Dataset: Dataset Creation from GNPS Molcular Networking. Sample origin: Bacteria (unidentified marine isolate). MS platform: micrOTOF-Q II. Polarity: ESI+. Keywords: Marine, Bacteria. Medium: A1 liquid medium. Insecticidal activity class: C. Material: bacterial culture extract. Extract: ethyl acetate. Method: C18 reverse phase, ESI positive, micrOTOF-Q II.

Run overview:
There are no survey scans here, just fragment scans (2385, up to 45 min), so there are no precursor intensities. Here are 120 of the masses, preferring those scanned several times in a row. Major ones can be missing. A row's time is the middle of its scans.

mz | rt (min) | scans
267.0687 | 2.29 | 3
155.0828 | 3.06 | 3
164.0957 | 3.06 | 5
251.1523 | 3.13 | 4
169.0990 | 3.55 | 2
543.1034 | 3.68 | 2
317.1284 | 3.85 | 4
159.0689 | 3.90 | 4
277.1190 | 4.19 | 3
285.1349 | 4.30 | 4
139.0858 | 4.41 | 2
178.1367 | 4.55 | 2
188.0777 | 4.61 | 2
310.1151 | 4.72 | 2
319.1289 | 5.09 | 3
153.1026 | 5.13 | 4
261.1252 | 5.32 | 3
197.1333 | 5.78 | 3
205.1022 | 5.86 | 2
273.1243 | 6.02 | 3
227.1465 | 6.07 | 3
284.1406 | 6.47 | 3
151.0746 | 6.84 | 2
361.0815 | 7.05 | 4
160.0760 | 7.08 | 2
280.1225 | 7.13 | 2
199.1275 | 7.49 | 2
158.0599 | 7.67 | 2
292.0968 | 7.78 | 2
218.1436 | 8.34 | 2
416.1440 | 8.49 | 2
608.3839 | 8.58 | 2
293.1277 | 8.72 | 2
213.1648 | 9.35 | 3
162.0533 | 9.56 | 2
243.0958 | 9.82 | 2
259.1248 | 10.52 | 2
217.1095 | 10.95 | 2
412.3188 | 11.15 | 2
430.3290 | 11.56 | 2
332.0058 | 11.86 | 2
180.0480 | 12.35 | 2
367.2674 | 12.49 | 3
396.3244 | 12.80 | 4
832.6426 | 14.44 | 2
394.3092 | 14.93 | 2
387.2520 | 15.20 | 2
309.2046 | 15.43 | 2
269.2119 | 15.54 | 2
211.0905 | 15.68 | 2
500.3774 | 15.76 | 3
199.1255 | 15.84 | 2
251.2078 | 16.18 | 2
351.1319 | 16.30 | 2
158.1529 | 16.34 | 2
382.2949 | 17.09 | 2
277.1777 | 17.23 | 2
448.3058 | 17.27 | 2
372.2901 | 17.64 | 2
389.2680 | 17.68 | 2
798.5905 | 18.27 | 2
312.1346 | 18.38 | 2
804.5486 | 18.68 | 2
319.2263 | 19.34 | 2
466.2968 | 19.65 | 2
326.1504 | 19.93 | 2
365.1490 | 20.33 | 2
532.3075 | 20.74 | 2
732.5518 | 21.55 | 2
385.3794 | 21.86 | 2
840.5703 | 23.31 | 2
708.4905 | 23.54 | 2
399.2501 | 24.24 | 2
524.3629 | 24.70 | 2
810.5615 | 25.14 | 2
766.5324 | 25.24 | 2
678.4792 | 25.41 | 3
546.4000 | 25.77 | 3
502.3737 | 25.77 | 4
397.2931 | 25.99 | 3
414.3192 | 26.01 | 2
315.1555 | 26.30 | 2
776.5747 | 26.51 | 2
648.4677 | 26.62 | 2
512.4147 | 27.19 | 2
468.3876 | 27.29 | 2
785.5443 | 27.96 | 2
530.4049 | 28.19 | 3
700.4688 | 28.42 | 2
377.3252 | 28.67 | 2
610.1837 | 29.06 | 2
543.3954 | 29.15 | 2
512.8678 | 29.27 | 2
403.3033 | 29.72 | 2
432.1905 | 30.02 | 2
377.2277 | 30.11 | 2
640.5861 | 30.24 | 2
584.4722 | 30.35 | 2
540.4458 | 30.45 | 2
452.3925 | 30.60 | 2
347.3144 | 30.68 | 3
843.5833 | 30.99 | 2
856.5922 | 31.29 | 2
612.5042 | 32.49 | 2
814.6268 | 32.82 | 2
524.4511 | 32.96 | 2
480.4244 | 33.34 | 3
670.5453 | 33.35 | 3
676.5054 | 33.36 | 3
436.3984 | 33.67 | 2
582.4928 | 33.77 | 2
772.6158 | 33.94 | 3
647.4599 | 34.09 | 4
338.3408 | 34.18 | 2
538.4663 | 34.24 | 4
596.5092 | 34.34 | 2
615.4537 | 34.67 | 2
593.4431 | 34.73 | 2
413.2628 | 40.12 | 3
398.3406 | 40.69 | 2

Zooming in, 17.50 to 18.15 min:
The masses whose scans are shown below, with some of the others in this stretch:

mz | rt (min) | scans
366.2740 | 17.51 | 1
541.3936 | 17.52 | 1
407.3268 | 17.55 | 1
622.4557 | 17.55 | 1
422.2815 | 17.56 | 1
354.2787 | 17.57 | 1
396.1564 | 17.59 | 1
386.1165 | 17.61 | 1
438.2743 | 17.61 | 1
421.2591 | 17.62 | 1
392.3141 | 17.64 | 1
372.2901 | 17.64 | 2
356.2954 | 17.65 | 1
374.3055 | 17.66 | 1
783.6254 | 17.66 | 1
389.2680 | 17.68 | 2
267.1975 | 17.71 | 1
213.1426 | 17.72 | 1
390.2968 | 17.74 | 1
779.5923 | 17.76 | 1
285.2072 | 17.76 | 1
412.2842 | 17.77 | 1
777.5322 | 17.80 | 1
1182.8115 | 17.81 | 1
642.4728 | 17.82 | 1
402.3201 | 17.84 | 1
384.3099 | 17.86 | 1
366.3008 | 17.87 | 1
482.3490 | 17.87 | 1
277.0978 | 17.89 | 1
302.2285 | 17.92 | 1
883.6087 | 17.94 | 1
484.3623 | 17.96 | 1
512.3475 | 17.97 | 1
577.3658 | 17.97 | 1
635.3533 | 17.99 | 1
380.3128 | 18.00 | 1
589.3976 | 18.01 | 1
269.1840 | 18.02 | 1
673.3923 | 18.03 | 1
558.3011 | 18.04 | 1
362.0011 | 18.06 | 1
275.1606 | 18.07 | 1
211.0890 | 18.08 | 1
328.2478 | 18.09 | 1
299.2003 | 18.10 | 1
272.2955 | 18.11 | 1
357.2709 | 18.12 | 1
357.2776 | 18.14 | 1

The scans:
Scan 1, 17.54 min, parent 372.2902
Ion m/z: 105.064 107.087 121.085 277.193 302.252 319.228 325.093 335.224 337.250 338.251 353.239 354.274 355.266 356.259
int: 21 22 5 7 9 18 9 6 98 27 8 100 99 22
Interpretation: Losses from the precursor: H2O + NH3 to 337.250. Small ions: 121.085 C5H13O3+.

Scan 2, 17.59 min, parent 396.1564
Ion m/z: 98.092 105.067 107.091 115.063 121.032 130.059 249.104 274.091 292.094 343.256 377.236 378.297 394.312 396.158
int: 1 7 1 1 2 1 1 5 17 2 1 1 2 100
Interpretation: Ion formula probably C24H23NNaO3+. Estimated probability 0.58.
Chance of each structure for C24H23NO3 [M+Na]+:
  2-[bis[(1R)-1-phenylethyl]carbamoyl]benzoic acid, CC(c1ccccc1)N(C(=O)c1ccccc1C(=O)O)C(C)c1ccccc1 0.38
  not listed 0.62

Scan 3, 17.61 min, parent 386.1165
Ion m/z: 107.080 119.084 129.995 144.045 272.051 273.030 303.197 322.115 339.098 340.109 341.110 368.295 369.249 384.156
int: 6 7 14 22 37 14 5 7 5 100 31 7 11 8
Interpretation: Ion formula probably C19H20N3O4S+. Estimated probability 0.63.
Annotated peaks:
  340.109 C18H18N3O2S+
  273.030 C13H9N2O3S+
  272.051 C18H10NS+
  129.995 C4H4NO2S+
  119.084 C9H11+
  107.080 C3H11N2O2+

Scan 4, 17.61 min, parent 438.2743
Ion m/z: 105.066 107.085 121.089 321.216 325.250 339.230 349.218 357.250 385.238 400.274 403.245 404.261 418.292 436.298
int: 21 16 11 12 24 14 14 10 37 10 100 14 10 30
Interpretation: Small ions: 107.085 C8H11+.

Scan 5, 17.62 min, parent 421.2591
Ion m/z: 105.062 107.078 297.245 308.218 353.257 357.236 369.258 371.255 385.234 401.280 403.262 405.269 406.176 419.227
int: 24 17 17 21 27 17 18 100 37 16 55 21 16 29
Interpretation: Ion formula probably C24H37O6+. Some main peaks are unassigned, so the spectrum may be mixed.

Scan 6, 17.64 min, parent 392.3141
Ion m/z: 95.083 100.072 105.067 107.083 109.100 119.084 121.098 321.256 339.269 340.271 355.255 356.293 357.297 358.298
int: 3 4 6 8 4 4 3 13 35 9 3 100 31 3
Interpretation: Ion C24H42NO3+, likely [M+H]+ of C24H41NO3; structure open. Estimated probability 0.98. Likely class: Steroids and steroid derivatives.
Chance of each structure for C24H41NO3 [M+H]+:
  CC(CCC(N)=O)C1CCC2C3CCC4CC(O)CCC4(C)C3CC(O)C12C 0.24
  CC(CCC(N)=O)C1CCC2C3C(O)CC4CC(O)CCC4(C)C3CCC12C 0.11
  CC(CCC(N)=O)C1CCC2C3CC(O)C4CC(O)CCC4(C)C3CCC12C (in silico) 0.04
  not listed 0.61
Annotated peaks:
  356.293 C24H38NO+
  339.269 C24H35O+
  321.256 C24H33+
  119.084 C9H11+
  109.100 C8H13+

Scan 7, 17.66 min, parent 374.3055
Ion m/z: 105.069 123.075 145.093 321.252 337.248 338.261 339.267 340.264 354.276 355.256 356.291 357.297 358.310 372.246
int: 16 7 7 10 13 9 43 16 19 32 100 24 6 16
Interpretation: Elutes with scan 6, and the two masses fit one molecule, C24H41NO3, as [M+H]+ there and [M+H-H2O]+ here. That would make the ion C24H40NO2+.
Annotated peaks:
  356.291 C24H38NO+
  340.264 C23H34NO+
  339.267 C24H35O+
  105.069 C8H9+

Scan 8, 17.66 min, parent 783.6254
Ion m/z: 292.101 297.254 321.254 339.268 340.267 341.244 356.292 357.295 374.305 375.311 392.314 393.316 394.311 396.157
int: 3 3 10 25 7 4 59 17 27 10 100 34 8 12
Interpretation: Elutes with scan 6, and the two masses fit one molecule, C24H41NO3, as [M+H]+ there and [2M+H]+ here. The ion is then C48H83N2O6+.
Annotated peaks:
  394.311 C27H40NO+
  392.314 C24H42NO3+
  374.305 C24H40NO2+
  356.292 C24H38NO+
  339.268 C24H35O+

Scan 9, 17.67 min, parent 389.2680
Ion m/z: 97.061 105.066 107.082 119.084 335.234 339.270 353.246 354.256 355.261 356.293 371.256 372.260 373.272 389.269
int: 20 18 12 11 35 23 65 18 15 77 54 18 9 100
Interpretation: Ion C24H37O4+, likely [M+H]+ of C24H36O4; structure open.

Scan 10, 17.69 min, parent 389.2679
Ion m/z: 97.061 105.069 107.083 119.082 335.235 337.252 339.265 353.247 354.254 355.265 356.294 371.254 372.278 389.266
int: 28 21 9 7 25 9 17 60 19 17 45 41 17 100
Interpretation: Ion C24H37O4+, likely [M+H]+ of C24H36O4; structure open. Estimated probability 0.77. Likely class: Steroids and steroid derivatives.
Chance of each structure for C24H36O4 [M+H]+:
  3,12-Diketocholanic acid, CC(CCC(=O)O)C1CCC2C3CCC4CC(=O)CCC4(C)C3CC(=O)C12C 0.18
  3alpha-Hydroxy-15-oxo-5beta-chol-8-en-24-oic Acid, CC(CCC(=O)O)C1CC(=O)C2C3=C(CCC21C)C1(C)CCC(O)CC1CC3 0.08
  9(11),(5beta)-Cholenic acid-3alpha-ol-12-one, CC(CCC(=O)O)C1CCC2C3CCC4CC(O)CCC4(C)C3=CC(=O)C12C 0.04
  not listed 0.70
Annotated peaks:
  389.266 C24H37O4+ precursor
  371.254 C24H35O3+
  354.254 C24H34O2+•
  353.247 C24H33O2+
  335.235 C24H31O+
  105.069 C8H9+

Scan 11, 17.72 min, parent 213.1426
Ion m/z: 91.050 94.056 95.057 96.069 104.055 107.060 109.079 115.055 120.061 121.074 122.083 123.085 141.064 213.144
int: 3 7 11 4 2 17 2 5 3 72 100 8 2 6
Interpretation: Ranked ion formulas (unconfirmed): C11H21N2S+ 0.60. If right, neutral C11H20N2S, [M+H]+. If C11H21N2S+: assigned product ions: 121.074 C7H9N2+, 115.055 C9H7+, 107.060 C6H7N2+.

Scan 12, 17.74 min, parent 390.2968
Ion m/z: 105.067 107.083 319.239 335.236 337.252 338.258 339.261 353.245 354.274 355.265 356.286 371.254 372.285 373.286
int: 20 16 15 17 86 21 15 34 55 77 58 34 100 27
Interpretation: Losses from the precursor: H2O to 372.285, 2 H2O to 354.274.

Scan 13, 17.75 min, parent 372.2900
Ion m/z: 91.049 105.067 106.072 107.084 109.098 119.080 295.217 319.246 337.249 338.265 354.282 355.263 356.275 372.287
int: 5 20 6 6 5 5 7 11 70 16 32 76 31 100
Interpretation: Ion formula probably C24H38NO2+. This spectrum alone may not be enough to confirm it. Estimated probability 0.69.
Chance of each structure:
  CC(CCC(N)=O)C1CCC2C3C(O)CC4CC(O)CCC4(C)C3CC(O)C12C as [M+H-2H2O]+ 0.15
  CC(CCC(N)=O)C1CCC2=C3CCC4CC(O)CCC4(C)C3CC(O)C21C as [M+H-H2O]+ 0.13
  CC(CCC(N)=O)C1CCC2C3C(=O)CC4CC(O)CCC4(C)C3CCC12C as [M+H-H2O]+ 0.04
  not listed 0.68
Annotated peaks:
  372.287 C24H38NO2+ precursor
  355.263 C24H35O2+
  337.249 C24H33O+

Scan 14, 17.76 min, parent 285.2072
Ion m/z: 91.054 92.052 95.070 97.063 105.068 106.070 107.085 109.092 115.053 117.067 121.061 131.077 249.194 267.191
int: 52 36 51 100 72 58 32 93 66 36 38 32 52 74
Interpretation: Small ions: 107.085 C8H11+.

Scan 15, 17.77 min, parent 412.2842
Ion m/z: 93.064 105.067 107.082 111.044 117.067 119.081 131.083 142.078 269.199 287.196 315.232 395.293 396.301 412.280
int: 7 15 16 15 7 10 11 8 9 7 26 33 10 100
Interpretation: Small ions: 111.044 C6H7O2+.

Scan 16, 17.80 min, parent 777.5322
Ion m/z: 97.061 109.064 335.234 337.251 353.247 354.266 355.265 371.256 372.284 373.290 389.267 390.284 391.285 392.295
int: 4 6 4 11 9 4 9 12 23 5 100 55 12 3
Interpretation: Ion formula probably C48H73O8+. This scan alone may not settle the call. Estimated probability 0.87.
Annotated peaks:
  389.267 C24H37O4+
  371.256 C24H35O3+
  353.247 C24H33O2+
  337.251 C24H33O+
  335.234 C24H31O+
  109.064 C7H9O+

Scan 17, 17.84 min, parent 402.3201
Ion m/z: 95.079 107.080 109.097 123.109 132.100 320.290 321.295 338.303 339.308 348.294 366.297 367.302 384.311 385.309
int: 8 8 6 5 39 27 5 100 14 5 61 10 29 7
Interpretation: Ion C22H44NO5+, likely [M+H]+ of C22H43NO5; structure open. Estimated probability 0.92.
Annotated peaks:
  384.311 C22H42NO4+
  366.297 C22H40NO3+
  338.303 C21H40NO2+
  132.100 C6H14NO2+

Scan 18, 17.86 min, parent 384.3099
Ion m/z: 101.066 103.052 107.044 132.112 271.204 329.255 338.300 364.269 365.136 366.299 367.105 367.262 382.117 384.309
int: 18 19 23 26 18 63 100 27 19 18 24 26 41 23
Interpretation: Ion formula probably C22H42NO4+. Some main peaks are unassigned, so the spectrum may be mixed.

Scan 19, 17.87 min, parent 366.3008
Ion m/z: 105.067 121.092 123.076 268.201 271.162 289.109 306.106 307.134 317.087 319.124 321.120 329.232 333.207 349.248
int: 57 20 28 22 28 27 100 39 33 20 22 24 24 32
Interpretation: Ion formula probably C22H40NO3+. Some main peaks are unassigned, so the spectrum may be mixed.

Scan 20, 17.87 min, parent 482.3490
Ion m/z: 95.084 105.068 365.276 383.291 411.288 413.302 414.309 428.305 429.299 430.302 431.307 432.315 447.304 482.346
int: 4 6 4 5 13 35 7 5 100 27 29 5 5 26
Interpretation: Ion C27H48NO6+, likely [M+NH4]+ of C27H44O6; structure open. Estimated probability 0.93. Likely class: Steroids and steroid derivatives.
Annotated peaks:
  429.299 C27H41O4+
  411.288 C27H39O3+
  383.291 C26H39O2+
  95.084 C7H11+

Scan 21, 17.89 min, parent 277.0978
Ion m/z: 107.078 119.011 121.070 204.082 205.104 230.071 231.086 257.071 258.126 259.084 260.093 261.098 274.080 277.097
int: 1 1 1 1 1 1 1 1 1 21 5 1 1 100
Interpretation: Ion C17H13N2O2+, likely [M+H]+ of C17H12N2O2; structure open. Estimated probability 0.96.
Annotated peaks:
  277.097 C17H13N2O2+ precursor
  260.093 C17H12N2O+•
  259.084 C17H11N2O+

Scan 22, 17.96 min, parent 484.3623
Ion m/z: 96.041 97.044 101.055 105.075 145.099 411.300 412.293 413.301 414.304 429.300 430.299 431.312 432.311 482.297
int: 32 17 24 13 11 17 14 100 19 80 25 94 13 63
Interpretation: [M+NH4]+ of C27H46O6; a weak lead is CC(CCC(O)C(C)C(=O)O)C1CCC2C3C(O)CC4CC(O)CCC4(C)C3CC(O)C12C or something close to it.

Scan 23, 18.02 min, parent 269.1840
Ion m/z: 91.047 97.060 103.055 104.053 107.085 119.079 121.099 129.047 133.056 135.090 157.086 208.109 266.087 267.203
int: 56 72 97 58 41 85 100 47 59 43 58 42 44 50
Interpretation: Small ions: 107.085 C8H11+.

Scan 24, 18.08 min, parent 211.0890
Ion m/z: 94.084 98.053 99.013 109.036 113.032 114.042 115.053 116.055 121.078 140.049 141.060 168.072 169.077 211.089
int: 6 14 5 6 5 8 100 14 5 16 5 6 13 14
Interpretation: Losses from the precursor: C2H2O to 169.077.

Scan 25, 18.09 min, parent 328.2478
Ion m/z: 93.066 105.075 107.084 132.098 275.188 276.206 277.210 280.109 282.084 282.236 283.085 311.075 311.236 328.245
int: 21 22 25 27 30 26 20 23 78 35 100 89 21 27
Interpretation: Ion formula probably C18H34NO4+. Some main peaks are unassigned, so the spectrum may be mixed.

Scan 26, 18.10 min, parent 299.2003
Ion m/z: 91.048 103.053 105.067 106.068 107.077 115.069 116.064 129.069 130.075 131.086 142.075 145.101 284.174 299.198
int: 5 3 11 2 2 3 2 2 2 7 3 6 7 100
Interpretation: The ion is C20H27O2+.

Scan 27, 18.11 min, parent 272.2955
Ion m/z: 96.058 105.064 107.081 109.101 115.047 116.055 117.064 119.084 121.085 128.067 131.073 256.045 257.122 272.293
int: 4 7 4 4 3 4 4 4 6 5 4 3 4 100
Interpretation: No confident match or formula.

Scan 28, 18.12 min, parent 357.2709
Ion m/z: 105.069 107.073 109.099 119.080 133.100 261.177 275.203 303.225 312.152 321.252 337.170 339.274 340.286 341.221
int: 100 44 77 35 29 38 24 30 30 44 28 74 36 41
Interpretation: Small ions: 105.069 C8H9+.

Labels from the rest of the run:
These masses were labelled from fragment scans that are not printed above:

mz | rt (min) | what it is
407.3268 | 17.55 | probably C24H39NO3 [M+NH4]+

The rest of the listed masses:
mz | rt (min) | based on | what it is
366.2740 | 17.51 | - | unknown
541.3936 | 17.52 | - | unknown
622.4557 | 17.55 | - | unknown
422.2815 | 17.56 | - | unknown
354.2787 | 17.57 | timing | probably [M+H-2H2O]+ of the molecule that gives 407.3268 (C24H39NO3)
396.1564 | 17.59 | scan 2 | tentatively C24H23NNaO3+
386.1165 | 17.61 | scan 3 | tentatively C19H20N3O4S+
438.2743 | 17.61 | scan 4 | unknown
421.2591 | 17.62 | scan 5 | tentatively C24H37O6+ (the spectrum may be mixed)
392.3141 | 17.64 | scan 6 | probably C24H41NO3 [M+H]+
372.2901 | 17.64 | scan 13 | tentatively C24H38NO2+
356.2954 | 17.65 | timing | probably [M+H-2H2O]+ of the molecule that gives 392.3141 (C24H41NO3)
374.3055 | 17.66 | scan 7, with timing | probably [M+H-H2O]+ of the molecule that gives 392.3141 (C24H41NO3)
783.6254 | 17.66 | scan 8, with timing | probably [2M+H]+ of the molecule that gives 392.3141 (C24H41NO3)
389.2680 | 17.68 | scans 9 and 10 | probably C24H36O4 [M+H]+
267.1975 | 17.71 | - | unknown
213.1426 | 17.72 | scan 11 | unknown
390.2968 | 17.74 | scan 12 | unknown
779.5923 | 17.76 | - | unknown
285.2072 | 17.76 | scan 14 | unknown
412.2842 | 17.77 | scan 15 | unknown
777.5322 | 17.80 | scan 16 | tentatively C48H73O8+
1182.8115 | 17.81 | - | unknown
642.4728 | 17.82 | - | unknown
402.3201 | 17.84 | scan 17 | probably C22H43NO5 [M+H]+
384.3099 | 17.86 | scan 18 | tentatively C22H42NO4+ (the spectrum may be mixed)
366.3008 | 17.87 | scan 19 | tentatively C22H40NO3+ (the spectrum may be mixed)
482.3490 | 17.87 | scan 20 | probably C27H44O6 [M+NH4]+
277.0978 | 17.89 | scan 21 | probably C17H12N2O2 [M+H]+
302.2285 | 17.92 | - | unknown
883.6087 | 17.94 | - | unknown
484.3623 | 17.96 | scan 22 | tentatively CC(CCC(O)C(C)C(=O)O)C1CCC2C3C(O)CC4CC(O)CCC4(C)C3CC(O)C12C or an isomer, C27H46O6 [M+NH4]+
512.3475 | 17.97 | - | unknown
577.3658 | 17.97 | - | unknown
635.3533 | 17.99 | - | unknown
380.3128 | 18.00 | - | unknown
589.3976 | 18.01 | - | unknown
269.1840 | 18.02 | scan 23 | unknown
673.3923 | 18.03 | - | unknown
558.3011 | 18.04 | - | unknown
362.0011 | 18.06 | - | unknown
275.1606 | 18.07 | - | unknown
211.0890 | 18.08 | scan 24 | unknown
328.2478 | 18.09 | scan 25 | tentatively C18H34NO4+ (the spectrum may be mixed)
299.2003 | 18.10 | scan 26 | probably C20H27O2+
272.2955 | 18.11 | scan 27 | unknown
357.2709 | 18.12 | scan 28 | unknown
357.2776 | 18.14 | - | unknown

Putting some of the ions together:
- At 17.55 min, 2 masses probably come from one molecule, C24H39NO3: 407.3268 [M+NH4]+ and 354.2787 [M+H-2H2O]+.
- At 17.64 min, 4 masses probably come from one molecule, C24H41NO3: 392.3141 [M+H]+, 374.3055 [M+H-H2O]+, 356.2954 [M+H-2H2O]+ and 783.6254 [2M+H]+.